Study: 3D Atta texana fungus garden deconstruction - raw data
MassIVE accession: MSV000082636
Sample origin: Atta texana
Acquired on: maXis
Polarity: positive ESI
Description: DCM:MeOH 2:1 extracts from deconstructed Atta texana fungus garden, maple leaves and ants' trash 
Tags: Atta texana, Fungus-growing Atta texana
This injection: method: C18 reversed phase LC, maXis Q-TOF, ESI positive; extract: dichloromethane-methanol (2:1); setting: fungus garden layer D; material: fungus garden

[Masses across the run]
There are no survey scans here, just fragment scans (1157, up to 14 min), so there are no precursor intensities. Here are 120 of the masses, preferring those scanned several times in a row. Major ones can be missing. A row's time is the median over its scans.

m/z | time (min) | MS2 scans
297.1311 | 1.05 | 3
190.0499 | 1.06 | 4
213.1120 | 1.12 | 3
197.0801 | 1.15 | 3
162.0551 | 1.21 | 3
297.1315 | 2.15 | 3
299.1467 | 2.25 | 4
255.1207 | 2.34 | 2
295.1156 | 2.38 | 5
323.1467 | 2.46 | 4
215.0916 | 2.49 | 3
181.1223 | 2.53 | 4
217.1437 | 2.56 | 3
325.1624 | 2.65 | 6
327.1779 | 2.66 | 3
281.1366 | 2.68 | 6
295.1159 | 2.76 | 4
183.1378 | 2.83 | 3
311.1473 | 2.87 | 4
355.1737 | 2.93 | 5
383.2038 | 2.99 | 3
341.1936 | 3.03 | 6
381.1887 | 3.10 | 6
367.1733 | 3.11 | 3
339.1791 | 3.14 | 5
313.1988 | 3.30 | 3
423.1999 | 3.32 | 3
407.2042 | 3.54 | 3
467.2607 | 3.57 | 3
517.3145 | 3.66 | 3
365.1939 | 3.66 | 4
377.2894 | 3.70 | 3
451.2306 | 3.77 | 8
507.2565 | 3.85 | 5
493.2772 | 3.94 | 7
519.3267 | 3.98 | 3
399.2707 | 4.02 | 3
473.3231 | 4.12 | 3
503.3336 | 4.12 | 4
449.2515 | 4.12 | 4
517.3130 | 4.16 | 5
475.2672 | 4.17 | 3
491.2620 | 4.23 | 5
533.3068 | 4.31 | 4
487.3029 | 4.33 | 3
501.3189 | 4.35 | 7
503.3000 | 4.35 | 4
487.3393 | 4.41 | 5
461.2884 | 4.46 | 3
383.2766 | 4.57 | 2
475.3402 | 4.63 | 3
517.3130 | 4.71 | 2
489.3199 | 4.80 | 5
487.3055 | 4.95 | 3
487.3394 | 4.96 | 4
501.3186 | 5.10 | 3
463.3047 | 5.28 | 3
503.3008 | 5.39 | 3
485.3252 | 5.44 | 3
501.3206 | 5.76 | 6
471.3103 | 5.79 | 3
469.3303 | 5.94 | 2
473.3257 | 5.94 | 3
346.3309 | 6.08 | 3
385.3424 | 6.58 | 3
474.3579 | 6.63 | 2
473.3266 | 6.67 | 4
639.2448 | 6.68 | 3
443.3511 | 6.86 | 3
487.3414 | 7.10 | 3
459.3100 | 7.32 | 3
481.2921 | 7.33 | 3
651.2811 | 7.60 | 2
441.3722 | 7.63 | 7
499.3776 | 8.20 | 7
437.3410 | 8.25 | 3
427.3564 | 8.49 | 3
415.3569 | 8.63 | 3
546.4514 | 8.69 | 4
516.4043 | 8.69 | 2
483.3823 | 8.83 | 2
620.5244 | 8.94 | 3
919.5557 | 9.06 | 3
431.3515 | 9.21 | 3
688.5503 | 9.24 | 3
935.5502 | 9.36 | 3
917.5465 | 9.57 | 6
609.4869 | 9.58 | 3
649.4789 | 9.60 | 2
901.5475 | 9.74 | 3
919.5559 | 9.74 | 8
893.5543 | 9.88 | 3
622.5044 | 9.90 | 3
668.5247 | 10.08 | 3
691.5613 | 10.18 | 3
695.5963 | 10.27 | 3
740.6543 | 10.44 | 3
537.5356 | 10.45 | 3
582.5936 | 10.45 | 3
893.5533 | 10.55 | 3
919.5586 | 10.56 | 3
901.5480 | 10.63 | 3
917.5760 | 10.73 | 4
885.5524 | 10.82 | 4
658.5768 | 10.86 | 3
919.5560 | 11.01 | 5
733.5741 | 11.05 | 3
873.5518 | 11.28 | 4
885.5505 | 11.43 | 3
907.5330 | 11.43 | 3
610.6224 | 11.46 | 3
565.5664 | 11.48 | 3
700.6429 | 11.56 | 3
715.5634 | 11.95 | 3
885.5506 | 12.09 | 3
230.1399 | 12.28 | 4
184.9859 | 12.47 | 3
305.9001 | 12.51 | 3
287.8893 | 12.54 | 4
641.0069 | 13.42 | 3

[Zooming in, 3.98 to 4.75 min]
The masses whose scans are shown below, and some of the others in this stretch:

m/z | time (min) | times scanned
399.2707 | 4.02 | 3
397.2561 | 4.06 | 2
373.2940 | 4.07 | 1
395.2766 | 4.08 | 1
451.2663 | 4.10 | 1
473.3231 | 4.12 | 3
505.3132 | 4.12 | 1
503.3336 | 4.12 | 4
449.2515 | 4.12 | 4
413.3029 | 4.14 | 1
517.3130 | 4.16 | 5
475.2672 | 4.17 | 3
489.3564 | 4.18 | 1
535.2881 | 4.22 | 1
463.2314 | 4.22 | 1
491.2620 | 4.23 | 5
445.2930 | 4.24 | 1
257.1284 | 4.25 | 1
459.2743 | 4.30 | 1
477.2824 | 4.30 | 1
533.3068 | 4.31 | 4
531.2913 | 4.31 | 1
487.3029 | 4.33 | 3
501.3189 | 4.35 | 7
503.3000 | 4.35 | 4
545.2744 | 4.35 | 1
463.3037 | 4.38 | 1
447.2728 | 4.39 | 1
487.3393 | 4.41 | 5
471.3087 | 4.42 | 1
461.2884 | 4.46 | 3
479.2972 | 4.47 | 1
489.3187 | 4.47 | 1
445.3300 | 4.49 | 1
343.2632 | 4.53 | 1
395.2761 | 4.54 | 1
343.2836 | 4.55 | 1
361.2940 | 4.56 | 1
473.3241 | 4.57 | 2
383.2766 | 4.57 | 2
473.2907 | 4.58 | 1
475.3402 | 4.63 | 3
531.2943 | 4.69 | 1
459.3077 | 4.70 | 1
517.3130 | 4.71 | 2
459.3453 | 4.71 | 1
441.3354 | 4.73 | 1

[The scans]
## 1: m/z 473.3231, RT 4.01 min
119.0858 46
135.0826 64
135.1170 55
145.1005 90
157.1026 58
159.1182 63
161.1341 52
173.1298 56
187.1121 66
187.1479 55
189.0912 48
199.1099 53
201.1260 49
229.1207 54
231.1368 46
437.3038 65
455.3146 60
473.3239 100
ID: Neutral losses: H2O to 455.3146, 2 H2O to 437.3038. Tentative composition C29H45O5+. A better scan would help confirm this.

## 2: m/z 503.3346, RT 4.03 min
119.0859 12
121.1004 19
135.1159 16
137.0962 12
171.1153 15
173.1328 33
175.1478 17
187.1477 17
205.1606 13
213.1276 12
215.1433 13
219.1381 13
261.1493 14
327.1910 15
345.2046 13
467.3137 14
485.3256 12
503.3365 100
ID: Neutral losses: H2O to 485.3256, 2 H2O to 467.3137. Tentative composition C28H48NaO6+. A better scan would help confirm this.

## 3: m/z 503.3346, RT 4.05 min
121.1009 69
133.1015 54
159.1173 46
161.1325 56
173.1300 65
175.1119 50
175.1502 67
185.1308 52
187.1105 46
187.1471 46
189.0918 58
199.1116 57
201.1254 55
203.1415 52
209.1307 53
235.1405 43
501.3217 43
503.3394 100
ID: Ion formula C30H47O6+; adduct and structure open. A better scan would help confirm this.

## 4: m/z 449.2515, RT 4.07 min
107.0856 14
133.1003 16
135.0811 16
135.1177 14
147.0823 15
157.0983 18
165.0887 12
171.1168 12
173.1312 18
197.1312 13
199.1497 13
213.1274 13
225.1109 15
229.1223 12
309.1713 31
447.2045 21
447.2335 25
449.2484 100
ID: By mass alone: 171.1168 C13H15+, 135.0811 C9H11O+, 107.0856 C8H11+.

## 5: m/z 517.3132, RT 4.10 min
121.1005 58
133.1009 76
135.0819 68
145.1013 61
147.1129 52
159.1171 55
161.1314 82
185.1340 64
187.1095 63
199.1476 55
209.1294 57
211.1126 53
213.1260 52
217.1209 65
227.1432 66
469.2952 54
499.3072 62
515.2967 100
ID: Tentative composition C30H45O7+. A better scan would help confirm this.

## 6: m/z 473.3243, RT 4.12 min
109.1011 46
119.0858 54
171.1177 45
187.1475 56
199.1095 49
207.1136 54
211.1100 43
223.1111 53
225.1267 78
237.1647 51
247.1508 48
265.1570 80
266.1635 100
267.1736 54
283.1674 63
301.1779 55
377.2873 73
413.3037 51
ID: Neutral losses: C2H4O2 to 413.3037. Tentative composition C29H45O5+. A better scan would help confirm this.

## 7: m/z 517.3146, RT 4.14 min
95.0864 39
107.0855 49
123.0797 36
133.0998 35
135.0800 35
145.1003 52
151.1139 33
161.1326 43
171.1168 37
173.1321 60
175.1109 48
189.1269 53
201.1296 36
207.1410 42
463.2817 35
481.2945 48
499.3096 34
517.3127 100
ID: Ion formula C30H45O7+; adduct and structure open.
Candidates, with the chance of each:
  0.32 Cucurbitacin D, CC(C)(O)C=CC(=O)C(C)(O)C1C(O)CC2(C)C3CC=C4C(CC(O)C(=O)C4(C)C)C3(C)C(=O)CC12C as [M+H]+
  0.15 Cucurbitacin H, CC1(C)C(=O)C(O)CC2C1=CCC1C2(C)C(=O)CC2(C)C(C(C)(O)C(=O)CC(O)C(C)(C)O)C(O)CC12C as [M+H-H2O]+
  0.53 none of these

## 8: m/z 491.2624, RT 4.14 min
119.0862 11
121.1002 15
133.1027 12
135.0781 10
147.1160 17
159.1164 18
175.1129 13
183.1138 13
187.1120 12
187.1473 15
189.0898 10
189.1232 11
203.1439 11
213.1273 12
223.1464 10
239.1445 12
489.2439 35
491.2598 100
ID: Tentative composition C25H40NaO8+. A better scan would help confirm this.

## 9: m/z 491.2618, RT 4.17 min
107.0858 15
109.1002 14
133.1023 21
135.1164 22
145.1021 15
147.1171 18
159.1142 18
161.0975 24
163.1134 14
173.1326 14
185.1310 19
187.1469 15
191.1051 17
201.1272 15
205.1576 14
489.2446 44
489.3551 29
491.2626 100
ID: Tentative composition C25H40NaO8+. A better scan would help confirm this.

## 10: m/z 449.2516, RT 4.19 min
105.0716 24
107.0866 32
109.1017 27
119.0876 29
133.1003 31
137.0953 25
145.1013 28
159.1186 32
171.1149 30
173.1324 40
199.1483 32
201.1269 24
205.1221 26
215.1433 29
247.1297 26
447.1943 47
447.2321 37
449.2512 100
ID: Fragments: 199.1483 C15H19+, 173.1324 C13H17+. Tentative composition C25H37O7+.

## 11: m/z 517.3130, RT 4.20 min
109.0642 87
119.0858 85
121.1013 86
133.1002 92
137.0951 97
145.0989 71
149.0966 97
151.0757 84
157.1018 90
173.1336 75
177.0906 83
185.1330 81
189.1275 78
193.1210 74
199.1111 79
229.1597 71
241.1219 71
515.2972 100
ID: Tentative composition C30H45O7+. A better scan would help confirm this.

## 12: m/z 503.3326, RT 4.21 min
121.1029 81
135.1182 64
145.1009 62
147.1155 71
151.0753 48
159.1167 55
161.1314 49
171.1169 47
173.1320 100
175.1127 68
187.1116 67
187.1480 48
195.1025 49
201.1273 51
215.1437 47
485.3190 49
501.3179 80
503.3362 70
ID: Tentative composition C28H48NaO6+. A better scan would help confirm this.

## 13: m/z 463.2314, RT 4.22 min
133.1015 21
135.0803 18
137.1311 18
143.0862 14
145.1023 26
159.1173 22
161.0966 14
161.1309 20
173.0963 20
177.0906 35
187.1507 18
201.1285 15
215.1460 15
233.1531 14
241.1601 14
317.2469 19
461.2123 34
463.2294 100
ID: Peaks explained: 317.2469 C21H33O2+, 177.0906 C11H13O2+, 173.0963 C12H13O+, 159.1173 C12H15+. Tentative composition C25H35O8+.

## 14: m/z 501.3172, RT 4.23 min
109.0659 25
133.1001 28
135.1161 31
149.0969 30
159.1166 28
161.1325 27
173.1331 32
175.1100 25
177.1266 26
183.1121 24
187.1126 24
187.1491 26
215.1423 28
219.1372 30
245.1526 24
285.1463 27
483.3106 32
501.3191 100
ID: Tentative composition C30H45O6+. A better scan would help confirm this.

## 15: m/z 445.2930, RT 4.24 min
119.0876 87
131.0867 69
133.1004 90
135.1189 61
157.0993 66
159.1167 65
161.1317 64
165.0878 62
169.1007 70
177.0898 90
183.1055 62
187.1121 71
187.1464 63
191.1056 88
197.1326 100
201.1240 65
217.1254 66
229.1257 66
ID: Tentative composition C27H41O5+.

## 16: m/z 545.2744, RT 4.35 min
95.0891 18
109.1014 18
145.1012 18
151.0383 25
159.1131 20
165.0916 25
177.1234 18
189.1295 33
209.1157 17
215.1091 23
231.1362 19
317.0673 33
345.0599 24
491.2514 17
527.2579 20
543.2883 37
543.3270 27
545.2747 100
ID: Ion formula C30H41O9+; adduct and structure open. A better scan would help confirm this.

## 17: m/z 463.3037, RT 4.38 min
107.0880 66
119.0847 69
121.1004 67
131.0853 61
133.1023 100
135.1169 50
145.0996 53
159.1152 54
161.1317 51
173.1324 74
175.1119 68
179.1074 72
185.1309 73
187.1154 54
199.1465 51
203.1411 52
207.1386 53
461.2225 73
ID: Assigned ions: 179.1074 C11H15O2+, 173.1324 C13H17+, 119.0847 C9H11+. Tentative composition C27H43O6+.

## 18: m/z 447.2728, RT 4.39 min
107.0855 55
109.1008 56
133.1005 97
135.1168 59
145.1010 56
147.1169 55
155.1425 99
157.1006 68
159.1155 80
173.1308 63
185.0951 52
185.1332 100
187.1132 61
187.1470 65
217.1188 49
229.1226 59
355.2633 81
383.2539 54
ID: Peaks explained: 355.2633 C24H35O2+, 185.1332 C14H17+, 157.1006 C12H13+, 155.1425 C10H19O+. Ion formula C26H39O6+; adduct and structure open.

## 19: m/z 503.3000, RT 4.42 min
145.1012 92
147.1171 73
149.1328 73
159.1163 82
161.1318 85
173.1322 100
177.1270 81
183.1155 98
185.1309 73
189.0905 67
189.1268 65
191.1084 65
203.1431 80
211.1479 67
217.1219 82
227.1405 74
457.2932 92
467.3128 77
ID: Assigned product ions: 457.2932 C28H41O5+, 173.1322 C13H17+. Ion formula C29H43O7+; adduct and structure open.
Candidates for C29H42O7 [M+H]+, with the chance of each:
  0.15 Spirofungin A, CC(C=CC(O)C(C)C=CC(=O)O)=CCC1OC2(CCC(C)C(C=CC(C)=CC(=O)O)O2)CCC1C
  0.85 none of these

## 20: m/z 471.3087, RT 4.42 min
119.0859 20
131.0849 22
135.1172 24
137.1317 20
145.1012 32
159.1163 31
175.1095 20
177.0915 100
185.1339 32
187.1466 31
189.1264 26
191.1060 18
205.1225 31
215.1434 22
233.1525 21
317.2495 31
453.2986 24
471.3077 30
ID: Neutral losses: H2O to 453.2986. Tentative composition C29H43O5+. A better scan would help confirm this.

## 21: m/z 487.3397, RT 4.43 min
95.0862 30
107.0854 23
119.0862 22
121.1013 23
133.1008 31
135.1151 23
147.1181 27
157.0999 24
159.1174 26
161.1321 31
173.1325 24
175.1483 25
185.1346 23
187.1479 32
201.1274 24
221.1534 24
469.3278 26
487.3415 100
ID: Ion formula C30H47O5+; adduct and structure open.
Candidates for C30H46O5 [M+H]+, with the chance of each:
  0.50 11-Anhydro-16-oxoalisol A, CC(CC(O)C(O)C(C)(C)O)C1=C2C=CC3C4(C)CCC(=O)C(C)(C)C4CCC3(C)C2(C)CC1=O
  0.50 none of these

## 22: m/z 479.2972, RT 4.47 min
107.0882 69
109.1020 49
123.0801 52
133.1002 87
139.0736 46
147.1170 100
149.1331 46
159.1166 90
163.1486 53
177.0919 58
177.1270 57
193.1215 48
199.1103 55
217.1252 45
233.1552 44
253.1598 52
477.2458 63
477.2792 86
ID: Fragment formulas: 253.1598 C18H21O+, 177.1270 C12H17O+, 163.1486 C12H19+, 159.1166 C12H15+, 123.0801 C8H11O+, 109.1020 C8H13+. Tentative composition C25H44NaO7+.

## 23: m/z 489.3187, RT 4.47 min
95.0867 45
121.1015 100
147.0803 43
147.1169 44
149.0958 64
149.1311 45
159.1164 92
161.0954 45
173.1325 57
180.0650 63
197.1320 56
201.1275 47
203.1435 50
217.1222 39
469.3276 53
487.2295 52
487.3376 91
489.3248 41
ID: Tentative composition C29H45O6+. Another ion of the same compound would help confirm this.

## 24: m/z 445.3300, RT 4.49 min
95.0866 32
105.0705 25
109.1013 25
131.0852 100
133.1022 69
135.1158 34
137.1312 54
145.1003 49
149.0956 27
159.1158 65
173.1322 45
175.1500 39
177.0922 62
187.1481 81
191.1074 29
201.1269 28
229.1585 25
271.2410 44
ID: [M+H]+ of C28H44O4; a weak lead is CCC=CCC=CCC=CCC=CCC=CCCCC(=O)OC(CCCCC)CC(=O)O or something close to it.
Candidates for C28H44O4 [M+H]+, with the chance of each:
  0.13 CCC=CCC=CCC=CCC=CCC=CCCCC(=O)OC(CCCCC)CC(=O)O
  0.13 CCC=CCC=CCC=CCC=CCC=CCCCCCC(=O)OC(CCC)CC(=O)O
  0.74 none of these

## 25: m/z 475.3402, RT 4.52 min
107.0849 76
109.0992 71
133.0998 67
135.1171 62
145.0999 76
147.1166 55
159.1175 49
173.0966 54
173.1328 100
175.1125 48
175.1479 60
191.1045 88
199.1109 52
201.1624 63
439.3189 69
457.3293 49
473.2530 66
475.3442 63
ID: Ion formula C29H47O5+; adduct and structure open.

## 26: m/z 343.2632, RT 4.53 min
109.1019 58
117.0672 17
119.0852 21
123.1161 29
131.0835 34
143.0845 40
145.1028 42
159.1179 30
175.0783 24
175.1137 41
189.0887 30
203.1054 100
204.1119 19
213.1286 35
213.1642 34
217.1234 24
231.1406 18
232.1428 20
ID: Tentative composition C23H35O2+.

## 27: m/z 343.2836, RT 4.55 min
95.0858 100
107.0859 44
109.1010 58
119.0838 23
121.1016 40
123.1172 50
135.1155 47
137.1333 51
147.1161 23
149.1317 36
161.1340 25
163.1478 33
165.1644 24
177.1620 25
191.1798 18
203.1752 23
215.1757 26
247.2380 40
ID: Likely formula C20H38O4 ([M+H]+, ion C20H39O4+).

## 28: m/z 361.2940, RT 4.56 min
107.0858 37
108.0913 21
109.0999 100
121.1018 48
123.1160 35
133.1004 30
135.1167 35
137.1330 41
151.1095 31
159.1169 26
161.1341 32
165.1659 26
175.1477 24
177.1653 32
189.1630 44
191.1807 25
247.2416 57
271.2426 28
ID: Ion formula C20H41O5+; adduct and structure open. Another ion of the same compound would help confirm this.

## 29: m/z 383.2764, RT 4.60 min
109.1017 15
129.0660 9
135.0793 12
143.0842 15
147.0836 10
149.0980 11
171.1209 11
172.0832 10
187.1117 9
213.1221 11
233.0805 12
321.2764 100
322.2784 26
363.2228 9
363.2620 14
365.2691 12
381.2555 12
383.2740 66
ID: By mass alone: 129.0660 C5H9N2O2+, 109.1017 C8H13+. Candidate ion formulas, none certain: C18H35N6O3+ 0.30.

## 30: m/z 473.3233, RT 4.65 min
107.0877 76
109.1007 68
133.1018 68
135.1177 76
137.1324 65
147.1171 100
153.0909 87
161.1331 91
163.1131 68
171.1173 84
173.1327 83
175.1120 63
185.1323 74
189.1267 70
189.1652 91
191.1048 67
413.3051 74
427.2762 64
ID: Tentative composition C29H45O5+. A better scan would help confirm this.
Candidates for C29H44O5 [M+H]+, with the chance of each:
  0.22 Hecogenin acetate, CC(=O)OC1CCC2(C)C(CCC3C2CC(=O)C2(C)C3CC3OC4(CCC(C)CO4)C(C)C32)C1
  0.78 none of these

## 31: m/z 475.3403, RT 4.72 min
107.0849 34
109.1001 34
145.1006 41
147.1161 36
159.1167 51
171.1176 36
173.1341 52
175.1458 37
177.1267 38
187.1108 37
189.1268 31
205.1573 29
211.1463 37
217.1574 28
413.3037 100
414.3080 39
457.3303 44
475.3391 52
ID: Fragment formulas: 457.3303 C29H45O4+, 413.3037 C27H41O3+, 177.1267 C12H17O+, 159.1167 C12H15+. Ion formula C29H47O5+; adduct and structure open.

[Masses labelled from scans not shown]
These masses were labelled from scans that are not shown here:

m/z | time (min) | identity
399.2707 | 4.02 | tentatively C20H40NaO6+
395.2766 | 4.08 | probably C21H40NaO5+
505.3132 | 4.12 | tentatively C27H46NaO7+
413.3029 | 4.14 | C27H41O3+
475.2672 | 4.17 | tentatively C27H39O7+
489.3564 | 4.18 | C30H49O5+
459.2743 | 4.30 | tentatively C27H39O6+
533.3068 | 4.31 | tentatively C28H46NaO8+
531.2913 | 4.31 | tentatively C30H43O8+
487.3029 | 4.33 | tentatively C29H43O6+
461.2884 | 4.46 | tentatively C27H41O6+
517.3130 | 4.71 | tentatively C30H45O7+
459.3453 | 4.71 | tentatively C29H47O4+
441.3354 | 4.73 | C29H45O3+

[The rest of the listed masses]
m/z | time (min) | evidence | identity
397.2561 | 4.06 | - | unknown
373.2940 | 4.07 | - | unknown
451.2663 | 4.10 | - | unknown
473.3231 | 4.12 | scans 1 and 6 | tentatively C29H45O5+
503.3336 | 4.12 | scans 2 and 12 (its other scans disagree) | tentatively C28H48NaO6+
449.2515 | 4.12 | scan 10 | tentatively C25H37O7+
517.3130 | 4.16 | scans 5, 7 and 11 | tentatively C30H45O7+
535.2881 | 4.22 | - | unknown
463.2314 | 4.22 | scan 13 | tentatively C25H35O8+
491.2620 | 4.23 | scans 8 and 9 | tentatively C25H40NaO8+
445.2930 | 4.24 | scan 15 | tentatively C27H41O5+
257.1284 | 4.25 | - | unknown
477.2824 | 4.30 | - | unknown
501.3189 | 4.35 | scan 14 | tentatively C30H45O6+
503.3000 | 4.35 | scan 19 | C29H43O7+
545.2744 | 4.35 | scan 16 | probably C30H41O9+
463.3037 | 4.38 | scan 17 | tentatively C27H43O6+
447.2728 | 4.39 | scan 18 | C26H39O6+
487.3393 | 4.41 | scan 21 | C30H47O5+
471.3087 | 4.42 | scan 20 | tentatively C29H43O5+
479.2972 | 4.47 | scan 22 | tentatively C25H44NaO7+
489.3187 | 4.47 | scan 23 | tentatively C29H45O6+
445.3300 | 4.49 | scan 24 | tentatively CCC=CCC=CCC=CCC=CCC=CCCCC(=O)OC(CCCCC)CC(=O)O or an isomer, C28H44O4 [M+H]+
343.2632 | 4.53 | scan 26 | tentatively C23H35O2+
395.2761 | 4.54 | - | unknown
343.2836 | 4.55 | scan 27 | probably C20H38O4 [M+H]+
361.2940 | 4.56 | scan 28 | probably C20H41O5+
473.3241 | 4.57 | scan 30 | tentatively C29H45O5+
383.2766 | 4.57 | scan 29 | unknown
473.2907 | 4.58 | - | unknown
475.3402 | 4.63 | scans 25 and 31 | C29H47O5+
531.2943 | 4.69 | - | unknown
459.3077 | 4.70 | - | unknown